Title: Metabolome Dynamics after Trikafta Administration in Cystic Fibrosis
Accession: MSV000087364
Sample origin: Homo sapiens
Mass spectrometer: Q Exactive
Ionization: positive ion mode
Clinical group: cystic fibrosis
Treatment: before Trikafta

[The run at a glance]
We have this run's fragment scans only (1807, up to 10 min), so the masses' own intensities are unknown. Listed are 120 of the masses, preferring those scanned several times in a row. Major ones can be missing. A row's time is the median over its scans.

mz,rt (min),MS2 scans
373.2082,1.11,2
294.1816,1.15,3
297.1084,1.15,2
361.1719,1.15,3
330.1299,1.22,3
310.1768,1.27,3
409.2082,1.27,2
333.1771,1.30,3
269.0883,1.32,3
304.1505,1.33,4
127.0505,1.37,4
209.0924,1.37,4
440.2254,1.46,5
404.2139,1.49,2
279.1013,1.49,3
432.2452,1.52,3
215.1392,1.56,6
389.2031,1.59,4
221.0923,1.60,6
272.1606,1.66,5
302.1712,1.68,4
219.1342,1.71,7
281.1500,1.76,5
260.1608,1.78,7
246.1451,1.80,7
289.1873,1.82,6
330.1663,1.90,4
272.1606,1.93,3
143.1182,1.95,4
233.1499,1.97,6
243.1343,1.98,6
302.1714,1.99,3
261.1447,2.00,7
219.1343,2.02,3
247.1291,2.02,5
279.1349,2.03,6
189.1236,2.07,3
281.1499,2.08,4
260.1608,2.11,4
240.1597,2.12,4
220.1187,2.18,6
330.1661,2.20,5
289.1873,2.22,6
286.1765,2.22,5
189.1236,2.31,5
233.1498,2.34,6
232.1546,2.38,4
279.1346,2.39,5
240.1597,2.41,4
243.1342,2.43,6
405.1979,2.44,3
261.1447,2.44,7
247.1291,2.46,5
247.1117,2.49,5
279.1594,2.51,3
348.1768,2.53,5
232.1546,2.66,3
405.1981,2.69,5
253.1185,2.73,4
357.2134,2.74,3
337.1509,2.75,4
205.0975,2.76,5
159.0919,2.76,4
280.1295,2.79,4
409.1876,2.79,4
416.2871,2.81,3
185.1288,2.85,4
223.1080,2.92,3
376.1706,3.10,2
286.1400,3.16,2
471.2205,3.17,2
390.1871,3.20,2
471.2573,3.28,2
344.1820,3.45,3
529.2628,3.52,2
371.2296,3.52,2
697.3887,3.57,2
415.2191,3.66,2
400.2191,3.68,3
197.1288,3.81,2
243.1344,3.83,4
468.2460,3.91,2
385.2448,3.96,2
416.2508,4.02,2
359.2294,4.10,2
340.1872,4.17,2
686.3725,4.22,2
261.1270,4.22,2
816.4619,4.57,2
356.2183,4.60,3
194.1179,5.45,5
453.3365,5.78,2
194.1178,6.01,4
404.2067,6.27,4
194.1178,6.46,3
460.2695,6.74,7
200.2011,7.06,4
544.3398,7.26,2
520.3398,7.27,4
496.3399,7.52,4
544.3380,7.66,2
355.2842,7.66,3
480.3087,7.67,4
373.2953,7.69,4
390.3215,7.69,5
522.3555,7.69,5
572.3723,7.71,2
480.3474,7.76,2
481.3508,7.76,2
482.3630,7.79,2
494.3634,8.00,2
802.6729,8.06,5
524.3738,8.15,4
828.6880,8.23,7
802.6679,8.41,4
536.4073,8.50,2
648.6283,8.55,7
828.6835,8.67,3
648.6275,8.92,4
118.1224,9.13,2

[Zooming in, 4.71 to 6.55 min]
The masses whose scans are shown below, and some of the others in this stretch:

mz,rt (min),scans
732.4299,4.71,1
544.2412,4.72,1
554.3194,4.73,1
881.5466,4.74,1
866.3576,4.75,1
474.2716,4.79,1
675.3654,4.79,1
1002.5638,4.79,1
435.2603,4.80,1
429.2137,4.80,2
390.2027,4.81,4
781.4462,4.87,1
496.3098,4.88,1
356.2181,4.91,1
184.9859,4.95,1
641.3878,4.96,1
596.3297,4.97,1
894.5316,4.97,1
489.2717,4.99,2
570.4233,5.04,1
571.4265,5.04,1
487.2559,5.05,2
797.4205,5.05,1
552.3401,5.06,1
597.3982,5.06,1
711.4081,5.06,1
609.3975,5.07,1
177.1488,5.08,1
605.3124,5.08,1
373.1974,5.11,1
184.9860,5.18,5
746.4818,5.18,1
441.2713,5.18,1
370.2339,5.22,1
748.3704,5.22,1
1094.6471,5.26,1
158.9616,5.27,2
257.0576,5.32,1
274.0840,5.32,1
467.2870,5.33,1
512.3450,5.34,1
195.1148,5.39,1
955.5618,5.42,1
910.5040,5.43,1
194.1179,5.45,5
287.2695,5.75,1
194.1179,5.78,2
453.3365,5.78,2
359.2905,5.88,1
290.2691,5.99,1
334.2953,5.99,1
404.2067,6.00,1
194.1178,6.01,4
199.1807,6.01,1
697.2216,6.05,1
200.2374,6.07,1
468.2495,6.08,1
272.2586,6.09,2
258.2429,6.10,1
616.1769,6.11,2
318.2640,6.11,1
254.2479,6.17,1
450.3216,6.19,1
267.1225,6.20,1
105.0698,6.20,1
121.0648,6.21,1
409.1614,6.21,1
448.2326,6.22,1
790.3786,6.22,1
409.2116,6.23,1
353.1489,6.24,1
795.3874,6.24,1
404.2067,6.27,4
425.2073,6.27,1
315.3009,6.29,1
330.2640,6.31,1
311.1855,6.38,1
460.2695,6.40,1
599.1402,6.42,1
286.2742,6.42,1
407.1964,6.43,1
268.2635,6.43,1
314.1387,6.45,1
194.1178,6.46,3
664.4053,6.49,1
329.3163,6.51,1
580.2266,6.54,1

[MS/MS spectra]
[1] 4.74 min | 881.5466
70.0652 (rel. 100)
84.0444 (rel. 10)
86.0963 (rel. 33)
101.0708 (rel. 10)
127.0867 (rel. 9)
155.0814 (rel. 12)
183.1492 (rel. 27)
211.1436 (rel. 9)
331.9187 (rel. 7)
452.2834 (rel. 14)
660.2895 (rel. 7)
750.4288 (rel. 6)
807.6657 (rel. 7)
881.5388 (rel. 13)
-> By mass alone: 127.0867 C6H11N2O+, 101.0708 C4H9N2O+, 86.0963 C5H12N+, 84.0444 C4H6NO+, 70.0652 C4H8N+. Possible markers: 86.0963 (leucine or isoleucine immonium), 70.0652 (proline immonium).

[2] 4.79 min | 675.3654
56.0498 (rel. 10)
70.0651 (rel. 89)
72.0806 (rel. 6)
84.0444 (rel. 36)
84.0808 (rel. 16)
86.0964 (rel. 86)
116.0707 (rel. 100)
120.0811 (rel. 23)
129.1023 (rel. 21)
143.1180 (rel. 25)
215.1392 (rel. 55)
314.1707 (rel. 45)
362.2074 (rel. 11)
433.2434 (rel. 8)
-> By mass alone: 143.1180 C7H15N2O+, 129.1023 C6H13N2O+, 120.0811 C8H10N+, 116.0707 C5H10NO2+, 86.0964 C5H12N+, 84.0808 C5H10N+, 84.0444 C4H6NO+, 72.0806 C4H10N+, 70.0651 C4H8N+, 56.0498 C3H6N+. Possible markers: 120.0811 (phenylalanine immonium), 86.0964 (leucine or isoleucine immonium), 84.0808 (lysine or pipecolate immonium).

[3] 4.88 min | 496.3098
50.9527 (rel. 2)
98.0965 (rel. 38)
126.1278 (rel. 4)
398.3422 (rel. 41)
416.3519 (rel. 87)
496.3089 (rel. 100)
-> C27H46NO5S+; most likely C27H45NO5S as [M+H]+. No structure assigned. Likely class: Steroids and steroid derivatives.
Ranked candidates for C27H45NO5S [M+H]+: CC1CCC(C(C)C2CCC3C4CCC5CC(OS(=O)(=O)O)CC(O)C5(C)C4CCC23C)=NC1 (in silico), p=0.04; CC1CCC(C(C)C2C(O)CC3C4CCC5CC(OS(=O)(=O)O)CCC5(C)C4CCC32C)=NC1 (in silico), p=0.03; CC1CCC2C(C)C3CCC4C(CC5C4CCC4(O)CC(OS(=O)(=O)O)CCC54C)C3CN2C1 (in silico), p=0.03; other, p=0.90
Peaks: 98.0965 C6H12N+; 126.1278 C8H16N+; 398.3422 C27H44NO+ (loss of H2O4S); 416.3519 C27H46NO2+ (loss of SO3); 496.3089 C27H46NO5S+ (precursor)

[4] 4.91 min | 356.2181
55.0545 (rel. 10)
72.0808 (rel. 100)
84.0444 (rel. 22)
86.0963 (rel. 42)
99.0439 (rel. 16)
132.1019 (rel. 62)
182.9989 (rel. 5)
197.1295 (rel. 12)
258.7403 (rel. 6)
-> Best ion formula, uncertain: C17H30N3O5+.
Peaks: 55.0545 C4H7+; 72.0808 C4H10N+; 84.0444 C4H6NO+; 86.0963 C5H12N+; 99.0439 C5H7O2+; 132.1019 C6H14NO2+

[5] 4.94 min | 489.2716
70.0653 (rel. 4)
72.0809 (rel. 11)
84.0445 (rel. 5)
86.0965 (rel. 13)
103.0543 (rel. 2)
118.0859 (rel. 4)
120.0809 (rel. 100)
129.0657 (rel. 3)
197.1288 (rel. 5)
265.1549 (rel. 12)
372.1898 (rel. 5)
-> C25H37N4O6+; most likely C25H36N4O6 as [M+H]+. No structure assigned. Likely class: Polypeptides.
Ranked candidates for C25H36N4O6 [M+H]+: CCC(C)C(NC(=O)C1CCC(=O)N1)C(=O)NC(Cc1ccccc1)C(=O)NC(C(=O)O)C(C)C (in silico), p=0.10; CC(C)CC(NC(=O)C1CCC(=O)N1)C(=O)NC(Cc1ccccc1)C(=O)NC(C(=O)O)C(C)C (in silico), p=0.06; other, p=0.84
Peaks: 70.0653 C4H8N+; 72.0809 C4H10N+; 84.0445 C4H6NO+; 86.0965 C5H12N+; 120.0809 C8H10N+; 197.1288 C10H17N2O2+; 265.1549 C14H21N2O3+

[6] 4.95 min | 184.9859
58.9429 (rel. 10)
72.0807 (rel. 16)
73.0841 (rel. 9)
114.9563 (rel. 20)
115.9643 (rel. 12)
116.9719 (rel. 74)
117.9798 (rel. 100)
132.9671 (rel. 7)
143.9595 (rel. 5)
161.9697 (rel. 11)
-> Reads as inorganic or metal-containing ion.

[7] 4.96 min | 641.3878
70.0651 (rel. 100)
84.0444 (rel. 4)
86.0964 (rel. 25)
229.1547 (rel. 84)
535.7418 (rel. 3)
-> By mass alone: 86.0964 C5H12N+, 70.0651 C4H8N+. Possible markers: 86.0964 (leucine or isoleucine immonium), 70.0651 (proline immonium).

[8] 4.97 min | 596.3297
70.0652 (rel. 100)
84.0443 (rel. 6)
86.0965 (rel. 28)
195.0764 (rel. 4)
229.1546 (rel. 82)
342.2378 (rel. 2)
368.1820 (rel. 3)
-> By mass alone: 86.0965 C5H12N+, 84.0443 C4H6NO+, 70.0652 C4H8N+. Possible markers: 86.0965 (leucine or isoleucine immonium), 70.0652 (proline immonium).

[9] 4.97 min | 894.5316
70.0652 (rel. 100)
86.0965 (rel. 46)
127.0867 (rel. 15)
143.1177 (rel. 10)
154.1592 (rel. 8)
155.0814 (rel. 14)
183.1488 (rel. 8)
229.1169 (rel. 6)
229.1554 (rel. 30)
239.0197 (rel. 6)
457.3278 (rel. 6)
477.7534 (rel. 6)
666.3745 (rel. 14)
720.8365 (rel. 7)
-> By mass alone: 154.1592 C10H20N+, 127.0867 C6H11N2O+, 86.0965 C5H12N+, 70.0652 C4H8N+. Possible markers: 86.0965 (leucine or isoleucine immonium), 70.0652 (proline immonium).

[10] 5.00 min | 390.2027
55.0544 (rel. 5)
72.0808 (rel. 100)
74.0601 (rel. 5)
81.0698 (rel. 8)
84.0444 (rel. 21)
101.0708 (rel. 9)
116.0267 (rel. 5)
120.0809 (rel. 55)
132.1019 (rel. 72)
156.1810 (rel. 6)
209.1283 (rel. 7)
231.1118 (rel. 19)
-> C20H28N3O5+; most likely C20H27N3O5 as [M+H]+. No structure assigned.
Ranked candidates for C20H27N3O5 [M+H]+: COC(=O)C(NC(=O)C(Cc1ccccc1)NC(=O)C1CCC(=O)N1)C(C)C (in silico), p=0.12; other, p=0.88
Peaks: 55.0544 C4H7+; 72.0808 C4H10N+; 74.0601 C3H8NO+; 81.0698 C6H9+; 84.0444 C4H6NO+; 101.0708 C4H9N2O+; 120.0809 C8H10N+; 132.1019 C6H14NO2+; 209.1283 C11H17N2O2+; 231.1118 C13H15N2O2+

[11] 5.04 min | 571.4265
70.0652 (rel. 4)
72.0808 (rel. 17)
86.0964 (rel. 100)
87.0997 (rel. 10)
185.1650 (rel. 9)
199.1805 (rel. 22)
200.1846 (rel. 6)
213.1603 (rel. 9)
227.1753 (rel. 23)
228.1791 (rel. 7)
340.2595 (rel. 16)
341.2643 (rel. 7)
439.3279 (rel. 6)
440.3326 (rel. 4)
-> C29H56N5O6+; most likely C29H55N5O6 as [M+H]+. No structure assigned. Likely class: Carboxylic acids and derivatives. What was isolated is the M+1 isotope of that ion.

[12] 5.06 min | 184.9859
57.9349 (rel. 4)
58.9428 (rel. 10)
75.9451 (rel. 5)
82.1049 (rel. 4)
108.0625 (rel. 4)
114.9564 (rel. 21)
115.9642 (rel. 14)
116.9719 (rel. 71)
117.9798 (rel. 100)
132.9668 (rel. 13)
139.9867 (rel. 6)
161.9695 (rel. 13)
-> Reads as inorganic or metal-containing ion.

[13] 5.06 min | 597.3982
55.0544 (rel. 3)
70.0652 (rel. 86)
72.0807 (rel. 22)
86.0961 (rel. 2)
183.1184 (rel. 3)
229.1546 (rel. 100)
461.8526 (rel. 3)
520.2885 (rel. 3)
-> By mass alone: 72.0807 C4H10N+, 70.0652 C4H8N+. Possible markers: 70.0652 (proline immonium).

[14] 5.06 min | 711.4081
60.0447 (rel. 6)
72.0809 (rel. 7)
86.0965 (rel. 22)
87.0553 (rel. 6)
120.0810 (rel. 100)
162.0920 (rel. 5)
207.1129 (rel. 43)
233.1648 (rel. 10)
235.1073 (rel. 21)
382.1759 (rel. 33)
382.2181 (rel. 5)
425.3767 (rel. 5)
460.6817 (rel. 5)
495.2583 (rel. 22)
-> By mass alone: 120.0810 C8H10N+, 87.0553 C3H7N2O+, 86.0965 C5H12N+, 72.0809 C4H10N+, 60.0447 C2H6NO+. Possible markers: 120.0810 (phenylalanine immonium), 86.0965 (leucine or isoleucine immonium). Formula candidates: C36H59N2O12+ 0.09.

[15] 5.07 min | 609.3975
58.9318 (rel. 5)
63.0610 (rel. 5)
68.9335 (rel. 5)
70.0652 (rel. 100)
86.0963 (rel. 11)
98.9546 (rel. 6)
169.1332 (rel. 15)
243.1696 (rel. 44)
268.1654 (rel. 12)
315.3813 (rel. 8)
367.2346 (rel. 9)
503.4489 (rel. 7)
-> By mass alone: 86.0963 C5H12N+, 70.0652 C4H8N+. Possible markers: 70.0652 (proline immonium).

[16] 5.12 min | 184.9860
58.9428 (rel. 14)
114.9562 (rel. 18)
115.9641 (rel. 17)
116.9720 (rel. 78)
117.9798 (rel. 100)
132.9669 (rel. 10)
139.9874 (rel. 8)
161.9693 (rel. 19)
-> Reads as inorganic or metal-containing ion.

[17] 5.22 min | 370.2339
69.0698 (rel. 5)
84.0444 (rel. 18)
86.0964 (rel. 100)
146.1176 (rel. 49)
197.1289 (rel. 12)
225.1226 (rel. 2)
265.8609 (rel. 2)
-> C18H32N3O5+; most likely C18H31N3O5 as [M+H]+. No structure assigned.
Ranked candidates for C18H31N3O5 [M+H]+: CCC(C)C(NC(=O)C1CCC(=O)N1)C(=O)NC(CC(C)C)C(=O)OC (in silico), p=0.06; CCC(C)C(NC(=O)C1CCC(=O)N1)C(=O)NC(C(=O)OC)C(C)CC (in silico), p=0.04; other, p=0.90
Peaks: 69.0698 C5H9+; 84.0444 C4H6NO+; 86.0964 C5H12N+; 146.1176 C7H16NO2+; 197.1289 C10H17N2O2+

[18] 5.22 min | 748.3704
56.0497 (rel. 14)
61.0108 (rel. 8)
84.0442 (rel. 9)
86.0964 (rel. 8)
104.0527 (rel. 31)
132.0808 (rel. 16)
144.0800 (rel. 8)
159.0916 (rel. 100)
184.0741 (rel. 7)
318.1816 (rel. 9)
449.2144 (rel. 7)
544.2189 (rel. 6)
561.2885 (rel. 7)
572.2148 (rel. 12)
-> Best ion formula, uncertain: C35H54N7O9S+.
Ranked candidates for C35H53N7O9S [M+H]+: CCC(C)C(NC(=O)C(Cc1c[nH]c2ccccc12)NC(=O)C(CC(C)C)NC(=O)C(C)NC(=O)C(N)CCSC)C(=O)NC(CC(=O)O)C(=O)O, p=0.09; CCC(C)C(NC(=O)C(C)NC(=O)C(CCSC)NC(=O)C(CCC(=O)O)NC(=O)C(N)Cc1c[nH]c2ccccc12)C(=O)NC(C(=O)O)C(C)C (in silico), p=0.07; other, p=0.84
Peaks: 56.0497 C3H6N+; 61.0108 C2H5S+; 84.0442 C4H6NO+; 86.0964 C5H12N+; 104.0527 C4H10NS+; 132.0808 C9H10N+; 144.0800 C10H10N+; 159.0916 C10H11N2+; 318.1816 C17H24N3O3+; 544.2189 C21H34N7O8S+

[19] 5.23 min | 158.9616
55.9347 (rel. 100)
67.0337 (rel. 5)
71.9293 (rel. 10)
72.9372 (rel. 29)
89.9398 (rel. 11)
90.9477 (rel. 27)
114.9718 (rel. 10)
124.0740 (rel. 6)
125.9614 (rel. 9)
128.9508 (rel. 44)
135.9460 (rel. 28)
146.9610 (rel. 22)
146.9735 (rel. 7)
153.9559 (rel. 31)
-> Reads as salt cluster ion.

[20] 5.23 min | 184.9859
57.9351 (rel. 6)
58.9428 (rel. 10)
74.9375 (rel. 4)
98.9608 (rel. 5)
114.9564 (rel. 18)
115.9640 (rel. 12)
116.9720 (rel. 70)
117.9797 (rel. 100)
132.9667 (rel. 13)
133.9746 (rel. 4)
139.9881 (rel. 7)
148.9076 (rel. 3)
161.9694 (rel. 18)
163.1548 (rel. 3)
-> Reads as inorganic or metal-containing ion.

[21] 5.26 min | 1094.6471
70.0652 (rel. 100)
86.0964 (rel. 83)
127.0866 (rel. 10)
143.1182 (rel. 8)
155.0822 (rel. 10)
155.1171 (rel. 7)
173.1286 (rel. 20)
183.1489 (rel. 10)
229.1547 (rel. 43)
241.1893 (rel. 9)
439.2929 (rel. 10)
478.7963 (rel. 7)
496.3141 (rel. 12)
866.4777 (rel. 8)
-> By mass alone: 173.1286 C8H17N2O2+, 143.1182 C7H15N2O+, 127.0866 C6H11N2O+, 86.0964 C5H12N+, 70.0652 C4H8N+. Possible markers: 86.0964 (leucine or isoleucine immonium), 70.0652 (proline immonium).

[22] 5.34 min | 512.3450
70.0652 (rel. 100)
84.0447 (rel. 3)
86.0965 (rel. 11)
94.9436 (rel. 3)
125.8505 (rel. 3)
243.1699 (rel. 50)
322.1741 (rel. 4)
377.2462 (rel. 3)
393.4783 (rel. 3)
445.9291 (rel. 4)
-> By mass alone: 86.0965 C5H12N+, 70.0652 C4H8N+. Possible markers: 70.0652 (proline immonium).

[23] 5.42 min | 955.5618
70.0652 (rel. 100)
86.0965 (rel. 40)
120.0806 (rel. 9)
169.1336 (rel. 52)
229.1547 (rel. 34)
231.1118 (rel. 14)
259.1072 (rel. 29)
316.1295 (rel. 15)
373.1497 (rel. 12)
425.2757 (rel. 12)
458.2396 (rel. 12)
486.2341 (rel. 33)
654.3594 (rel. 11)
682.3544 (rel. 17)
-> By mass alone: 169.1336 C9H17N2O+, 120.0806 C8H10N+, 86.0965 C5H12N+, 70.0652 C4H8N+. Possible markers: 86.0965 (leucine or isoleucine immonium), 70.0652 (proline immonium).

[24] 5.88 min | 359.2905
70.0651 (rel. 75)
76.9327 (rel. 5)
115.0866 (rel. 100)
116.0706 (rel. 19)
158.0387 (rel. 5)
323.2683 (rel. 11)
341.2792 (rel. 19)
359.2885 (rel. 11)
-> Likely 3-hydroxytetradecanoyl ornithine, CCCCCCCCCCCC(O)CC(=O)NC(CCCN)C(=O)O or a close isomer (C19H38N2O4, [M+H]+). Likely class: Carboxylic acids and derivatives.
Peaks: 70.0651 C4H8N+; 115.0866 C5H11N2O+; 116.0706 C5H10NO2+; 323.2683 C19H35N2O2+ (loss of 2 H2O); 341.2792 C19H37N2O3+ (loss of H2O); 359.2885 C19H39N2O4+ (precursor)

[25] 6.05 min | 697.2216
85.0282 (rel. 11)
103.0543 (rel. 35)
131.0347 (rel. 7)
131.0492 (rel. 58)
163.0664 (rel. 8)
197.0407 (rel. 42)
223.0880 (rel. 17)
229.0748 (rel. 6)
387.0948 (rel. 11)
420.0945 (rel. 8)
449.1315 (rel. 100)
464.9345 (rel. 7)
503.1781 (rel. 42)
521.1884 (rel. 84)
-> C32H36F3N2O12+; most likely C32H35F3N2O12 as [M+H]+. No structure assigned. Likely class: Indoles and derivatives.
Ranked candidates for C32H35F3N2O12 [M+H]+: CC(C)(CO)c1cc2cc(NC(=O)C3(c4ccc5c(c4)OC(F)(F)O5)CC3)c(F)cc2n1CC(O)COC1OC(C(=O)O)C(O)C(O)C1O (in silico), p=0.07; CC(C)(COC1OC(C(=O)O)C(O)C(O)C1O)c1cc2cc(NC(=O)C3(c4ccc5c(c4)OC(F)(F)O5)CC3)c(F)cc2n1CC(O)CO (in silico), p=0.07; other, p=0.86
Peaks: 85.0282 C4H5O2+; 103.0543 C8H7+; 131.0347 C5H7O4+; 131.0492 C9H7O+; 163.0664 C9H8FN2+; 449.1315 C22H20F3N2O5+

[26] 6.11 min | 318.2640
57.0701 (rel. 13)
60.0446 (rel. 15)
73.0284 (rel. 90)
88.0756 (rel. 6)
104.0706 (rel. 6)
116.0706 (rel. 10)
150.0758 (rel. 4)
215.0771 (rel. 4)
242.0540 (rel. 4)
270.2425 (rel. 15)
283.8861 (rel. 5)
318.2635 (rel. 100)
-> Best ion formula, uncertain: C17H36NO4+.
Peaks: 57.0701 C4H9+; 60.0446 C2H6NO+; 73.0284 C3H5O2+; 88.0756 C4H10NO+; 104.0706 C4H10NO2+; 116.0706 C5H10NO2+; 150.0758 C5H12NO4+; 270.2425 C16H32NO2+ (loss of CH4O2); 318.2635 C17H36NO4+ (precursor)

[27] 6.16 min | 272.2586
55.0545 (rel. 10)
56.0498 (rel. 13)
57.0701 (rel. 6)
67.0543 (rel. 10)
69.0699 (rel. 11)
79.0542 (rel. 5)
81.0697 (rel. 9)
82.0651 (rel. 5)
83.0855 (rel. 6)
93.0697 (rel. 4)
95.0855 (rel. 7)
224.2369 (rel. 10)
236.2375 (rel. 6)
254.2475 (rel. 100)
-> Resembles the [M+H]+ spectrum of 1-(hydroxyamino)pentadecan-2-ol (CCCCCCCCCCCCCC(O)CNO, m/z 260.2584); the precursor differs by +C. 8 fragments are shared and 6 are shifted. Likely C16H33NO2, observed as [M+H]+. Treat the relationship as a lead only.
Peaks: 55.0545 C4H7+; 56.0498 C3H6N+; 57.0701 C4H9+; 67.0543 C5H7+; 69.0699 C5H9+; 79.0542 C6H7+; 81.0697 C6H9+; 82.0651 C5H8N+; 83.0855 C6H11+; 93.0697 C7H9+; 95.0855 C7H11+; 224.2369 C15H30N+ (loss of CH4O2); 236.2375 C16H30N+ (loss of 2 H2O); 254.2475 C16H32NO+ (loss of H2O)

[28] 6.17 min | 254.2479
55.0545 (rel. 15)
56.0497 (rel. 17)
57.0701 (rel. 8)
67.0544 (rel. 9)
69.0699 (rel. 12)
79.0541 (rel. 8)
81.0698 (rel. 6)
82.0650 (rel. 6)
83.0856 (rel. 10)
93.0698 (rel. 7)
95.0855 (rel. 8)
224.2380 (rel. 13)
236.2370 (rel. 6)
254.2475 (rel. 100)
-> Appears at about the same time as scan 27, and the two masses fit one molecule, C16H33NO2, as [M+H]+ there and [M+H-H2O]+ here. That would make the ion C16H32NO+.
Peaks: 55.0545 C4H7+; 56.0497 C3H6N+; 57.0701 C4H9+; 67.0544 C5H7+; 69.0699 C5H9+; 79.0541 C6H7+; 81.0698 C6H9+; 82.0650 C5H8N+; 83.0856 C6H11+; 93.0698 C7H9+; 95.0855 C7H11+; 224.2380 C15H30N+ (loss of CH2O); 236.2370 C16H30N+ (loss of H2O); 254.2475 C16H32NO+ (precursor)

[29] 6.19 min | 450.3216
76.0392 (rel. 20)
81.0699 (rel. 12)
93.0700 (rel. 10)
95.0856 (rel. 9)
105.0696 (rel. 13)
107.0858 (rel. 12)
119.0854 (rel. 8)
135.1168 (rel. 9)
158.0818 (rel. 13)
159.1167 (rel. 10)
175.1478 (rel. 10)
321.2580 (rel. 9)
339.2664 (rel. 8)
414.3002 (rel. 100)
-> [M+H]+ of Glycoursodeoxycholic acid (C26H43NO5); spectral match. CC(CCC(=O)NCC(=O)O)C1CCC2C3C(O)CC4CC(O)CCC4(C)C3CCC12C The isomer glycodeoxycholic acid (CC(CCC(=O)NCC(=O)O)C1CCC2C3CCC4CC(O)CCC4(C)C3CC(O)C12C) fits about as well. Class: Lipids and lipid-like molecules > Steroids and steroid derivatives.
Peaks: 76.0392 C2H6NO2+; 81.0699 C6H9+; 93.0700 C7H9+; 95.0856 C7H11+; 105.0696 C8H9+; 107.0858 C8H11+; 119.0854 C9H11+; 135.1168 C10H15+; 158.0818 C7H12NO3+; 159.1167 C12H15+; 175.1478 C13H19+; 321.2580 C24H33+; 414.3002 C26H40NO3+ (loss of 2 H2O)

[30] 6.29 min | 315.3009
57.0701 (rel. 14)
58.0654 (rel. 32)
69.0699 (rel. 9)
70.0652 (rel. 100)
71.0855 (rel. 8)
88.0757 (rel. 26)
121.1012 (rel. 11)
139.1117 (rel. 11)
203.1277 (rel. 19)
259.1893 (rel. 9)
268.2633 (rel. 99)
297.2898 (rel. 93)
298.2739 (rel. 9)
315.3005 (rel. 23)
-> C18H39N2O2+; most likely C18H38N2O2 as [M+H]+. No structure assigned.
Peaks: 57.0701 C4H9+; 58.0654 C3H8N+; 69.0699 C5H9+; 70.0652 C4H8N+; 71.0855 C5H11+; 88.0757 C4H10NO+; 121.1012 C9H13+; 139.1117 C9H15O+; 268.2633 C17H34NO+ (loss of CH5NO); 297.2898 C18H37N2O+ (loss of H2O); 298.2739 C18H36NO2+ (loss of NH3); 315.3005 C18H39N2O2+ (precursor)

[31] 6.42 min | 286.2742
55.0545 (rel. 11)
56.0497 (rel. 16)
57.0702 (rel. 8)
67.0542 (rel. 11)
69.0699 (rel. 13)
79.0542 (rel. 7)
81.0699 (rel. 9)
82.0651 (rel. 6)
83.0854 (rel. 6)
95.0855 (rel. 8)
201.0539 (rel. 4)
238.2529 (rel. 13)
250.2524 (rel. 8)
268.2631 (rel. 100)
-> C17H36NO2+; most likely C17H35NO2 as [M+H]+. No structure assigned. Likely class: Organooxygen compounds.
Peaks: 55.0545 C4H7+; 56.0497 C3H6N+; 57.0702 C4H9+; 67.0542 C5H7+; 69.0699 C5H9+; 79.0542 C6H7+; 81.0699 C6H9+; 82.0651 C5H8N+; 83.0854 C6H11+; 95.0855 C7H11+; 238.2529 C16H32N+ (loss of CH4O2); 250.2524 C17H32N+ (loss of 2 H2O); 268.2631 C17H34NO+ (loss of H2O)

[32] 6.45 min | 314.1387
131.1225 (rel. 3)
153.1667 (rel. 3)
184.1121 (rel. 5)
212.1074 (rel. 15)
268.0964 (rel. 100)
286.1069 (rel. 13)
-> C18H19NO4, seen as [M+H]+; assigned to Coumarin 314, CCOC(=O)c1cc2cc3c4c(c2oc1=O)CCCN4CCC3. Likely class: Coumarins and derivatives.
Ranked candidates for C18H19NO4 [M+H]+: Coumarin 314, CCOC(=O)c1cc2cc3c4c(c2oc1=O)CCCN4CCC3, p=0.90; other, p=0.10
Peaks: 184.1121 C13H14N+; 212.1074 C14H14NO+; 268.0964 C16H14NO3+ (loss of C2H6O); 286.1069 C16H16NO4+ (loss of C2H4)

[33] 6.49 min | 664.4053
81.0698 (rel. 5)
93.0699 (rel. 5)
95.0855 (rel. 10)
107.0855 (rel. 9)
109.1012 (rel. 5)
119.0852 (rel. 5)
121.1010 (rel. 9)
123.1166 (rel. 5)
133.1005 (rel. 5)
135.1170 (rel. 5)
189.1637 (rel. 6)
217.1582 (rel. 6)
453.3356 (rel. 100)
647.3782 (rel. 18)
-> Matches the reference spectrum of Monoglucuronylglycyrrhetinic acid. Formula C36H54O10, ion [M+NH4]+, structure CC1(C(=O)O)CCC2(C)CCC3(C)C(=CC(=O)C4C5(C)CCC(OC6OC(C(=O)O)C(O)C(O)C6O)C(C)(C)C5CCC43C)C2C1. Isomers are not excluded. Class: Lipids and lipid-like molecules > Prenol lipids.
Peaks: 81.0698 C6H9+; 93.0699 C7H9+; 95.0855 C7H11+; 107.0855 C8H11+; 109.1012 C8H13+; 119.0852 C9H11+; 121.1010 C9H13+; 133.1005 C10H13+; 135.1170 C10H15+; 189.1637 C14H21+; 217.1582 C15H21O+; 453.3356 C30H45O3+; 647.3782 C36H55O10+ (loss of NH3)

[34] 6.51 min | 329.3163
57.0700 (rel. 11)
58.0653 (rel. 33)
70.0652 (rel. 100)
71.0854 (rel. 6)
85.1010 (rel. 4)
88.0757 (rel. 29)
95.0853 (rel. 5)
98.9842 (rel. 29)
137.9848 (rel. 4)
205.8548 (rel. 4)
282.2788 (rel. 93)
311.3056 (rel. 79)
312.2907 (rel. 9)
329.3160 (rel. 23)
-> C19H41N2O2+; most likely C19H40N2O2 as [M+H]+. No structure assigned.
Peaks: 57.0700 C4H9+; 58.0653 C3H8N+; 70.0652 C4H8N+; 71.0854 C5H11+; 88.0757 C4H10NO+; 95.0853 C7H11+; 282.2788 C18H36NO+ (loss of CH5NO); 311.3056 C19H39N2O+ (loss of H2O); 312.2907 C19H38NO2+ (loss of NH3); 329.3160 C19H41N2O2+ (precursor)

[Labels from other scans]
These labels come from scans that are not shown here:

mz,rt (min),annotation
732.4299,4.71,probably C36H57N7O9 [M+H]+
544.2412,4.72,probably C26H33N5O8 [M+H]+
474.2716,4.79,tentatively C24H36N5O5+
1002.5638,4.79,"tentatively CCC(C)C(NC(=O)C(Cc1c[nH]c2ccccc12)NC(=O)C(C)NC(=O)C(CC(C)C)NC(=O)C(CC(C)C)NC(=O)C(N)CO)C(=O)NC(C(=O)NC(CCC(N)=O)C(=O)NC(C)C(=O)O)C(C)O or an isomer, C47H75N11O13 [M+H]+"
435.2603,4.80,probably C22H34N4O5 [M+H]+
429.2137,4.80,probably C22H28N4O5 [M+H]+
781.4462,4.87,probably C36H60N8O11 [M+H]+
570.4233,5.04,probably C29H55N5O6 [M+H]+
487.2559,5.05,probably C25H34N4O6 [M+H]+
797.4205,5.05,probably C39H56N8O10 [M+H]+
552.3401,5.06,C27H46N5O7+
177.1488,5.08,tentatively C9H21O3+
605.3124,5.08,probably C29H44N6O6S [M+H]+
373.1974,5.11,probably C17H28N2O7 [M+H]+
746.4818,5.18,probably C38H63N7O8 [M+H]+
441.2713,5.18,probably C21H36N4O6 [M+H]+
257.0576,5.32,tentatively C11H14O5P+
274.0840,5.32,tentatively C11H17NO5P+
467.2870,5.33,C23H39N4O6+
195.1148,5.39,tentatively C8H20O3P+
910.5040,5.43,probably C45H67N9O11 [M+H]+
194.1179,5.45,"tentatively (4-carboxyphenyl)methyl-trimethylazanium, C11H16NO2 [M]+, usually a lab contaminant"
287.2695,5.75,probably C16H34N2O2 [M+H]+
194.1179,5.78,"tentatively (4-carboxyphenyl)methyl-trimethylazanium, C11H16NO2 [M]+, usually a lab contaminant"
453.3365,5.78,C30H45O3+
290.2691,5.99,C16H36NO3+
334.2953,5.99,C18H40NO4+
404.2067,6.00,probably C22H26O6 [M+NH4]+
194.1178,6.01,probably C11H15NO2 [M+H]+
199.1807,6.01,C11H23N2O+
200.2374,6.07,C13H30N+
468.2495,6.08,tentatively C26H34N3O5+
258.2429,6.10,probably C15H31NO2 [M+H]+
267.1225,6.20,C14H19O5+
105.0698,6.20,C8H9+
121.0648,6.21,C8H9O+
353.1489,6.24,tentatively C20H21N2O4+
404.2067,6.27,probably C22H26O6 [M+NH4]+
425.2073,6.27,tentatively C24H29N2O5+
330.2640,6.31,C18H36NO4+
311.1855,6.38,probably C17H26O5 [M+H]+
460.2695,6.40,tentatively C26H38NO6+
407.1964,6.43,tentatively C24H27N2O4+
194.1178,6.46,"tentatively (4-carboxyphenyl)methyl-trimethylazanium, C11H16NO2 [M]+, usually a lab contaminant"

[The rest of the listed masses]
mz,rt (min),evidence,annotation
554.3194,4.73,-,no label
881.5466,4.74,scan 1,no label
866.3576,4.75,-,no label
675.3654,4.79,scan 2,no label
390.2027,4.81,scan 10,probably C20H27N3O5 [M+H]+
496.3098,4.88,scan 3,probably C27H45NO5S [M+H]+
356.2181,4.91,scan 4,tentatively C17H30N3O5+
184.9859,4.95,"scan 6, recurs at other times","probably an inorganic or metal-containing ion (perhaps background, or a peak's tail)"
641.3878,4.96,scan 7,no label
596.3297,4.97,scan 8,no label
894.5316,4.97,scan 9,no label
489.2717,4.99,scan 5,probably C25H36N4O6 [M+H]+
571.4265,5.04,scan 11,perhaps an isotope peak of C29H56N5O6+
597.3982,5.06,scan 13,no label
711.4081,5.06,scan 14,no label
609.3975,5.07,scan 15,no label
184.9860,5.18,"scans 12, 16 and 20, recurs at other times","probably an inorganic or metal-containing ion (perhaps background, or a peak's tail)"
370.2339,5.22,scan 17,probably C18H31N3O5 [M+H]+
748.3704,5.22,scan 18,tentatively C35H54N7O9S+
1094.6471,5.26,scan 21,no label
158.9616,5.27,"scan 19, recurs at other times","probably a salt cluster ion (perhaps background, or a peak's tail)"
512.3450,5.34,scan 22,no label
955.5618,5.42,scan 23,no label
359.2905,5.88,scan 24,"likely 3-hydroxytetradecanoyl ornithine or an isomer, C19H38N2O4 [M+H]+"
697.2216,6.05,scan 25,probably C32H35F3N2O12 [M+H]+
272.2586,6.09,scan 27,probably C16H33NO2 [M+H]+
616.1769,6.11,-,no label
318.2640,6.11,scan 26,tentatively C17H36NO4+
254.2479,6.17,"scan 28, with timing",probably [M+H-H2O]+ of the molecule that gives 272.2586 (C16H33NO2)
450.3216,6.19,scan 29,"putatively Glycoursodeoxycholic acid or an isomer, C26H43NO5 [M+H]+"
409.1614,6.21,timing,probably [M+Na]+ of the molecule that gives 404.2067 (C22H26O6)
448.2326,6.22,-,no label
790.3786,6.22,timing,probably [2M+NH4]+ of the molecule that gives 404.2067 (C22H26O6)
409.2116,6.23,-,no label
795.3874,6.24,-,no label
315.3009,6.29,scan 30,probably C18H38N2O2 [M+H]+
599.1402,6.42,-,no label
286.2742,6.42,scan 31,probably C17H35NO2 [M+H]+
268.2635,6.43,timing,probably [M+H-H2O]+ of the molecule that gives 286.2742 (C17H35NO2)
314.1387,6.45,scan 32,"Coumarin 314, C18H19NO4 [M+H]+, usually a lab contaminant"
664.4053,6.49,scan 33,"putatively Monoglucuronylglycyrrhetinic acid or an isomer, C36H54O10 [M+NH4]+"
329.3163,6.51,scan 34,probably C19H40N2O2 [M+H]+
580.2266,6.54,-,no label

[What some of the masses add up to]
- At 6.09 min, 2 masses probably come from one molecule, C16H33NO2: 272.2586 [M+H]+ and 254.2479 [M+H-H2O]+.
- At 6.27 min, 3 masses probably come from one molecule, C22H26O6: 404.2067 [M+NH4]+, 409.1614 [M+Na]+ and 790.3786 [2M+NH4]+.
- At 6.42 min, 2 masses probably come from one molecule, C17H35NO2: 286.2742 [M+H]+ and 268.2635 [M+H-H2O]+.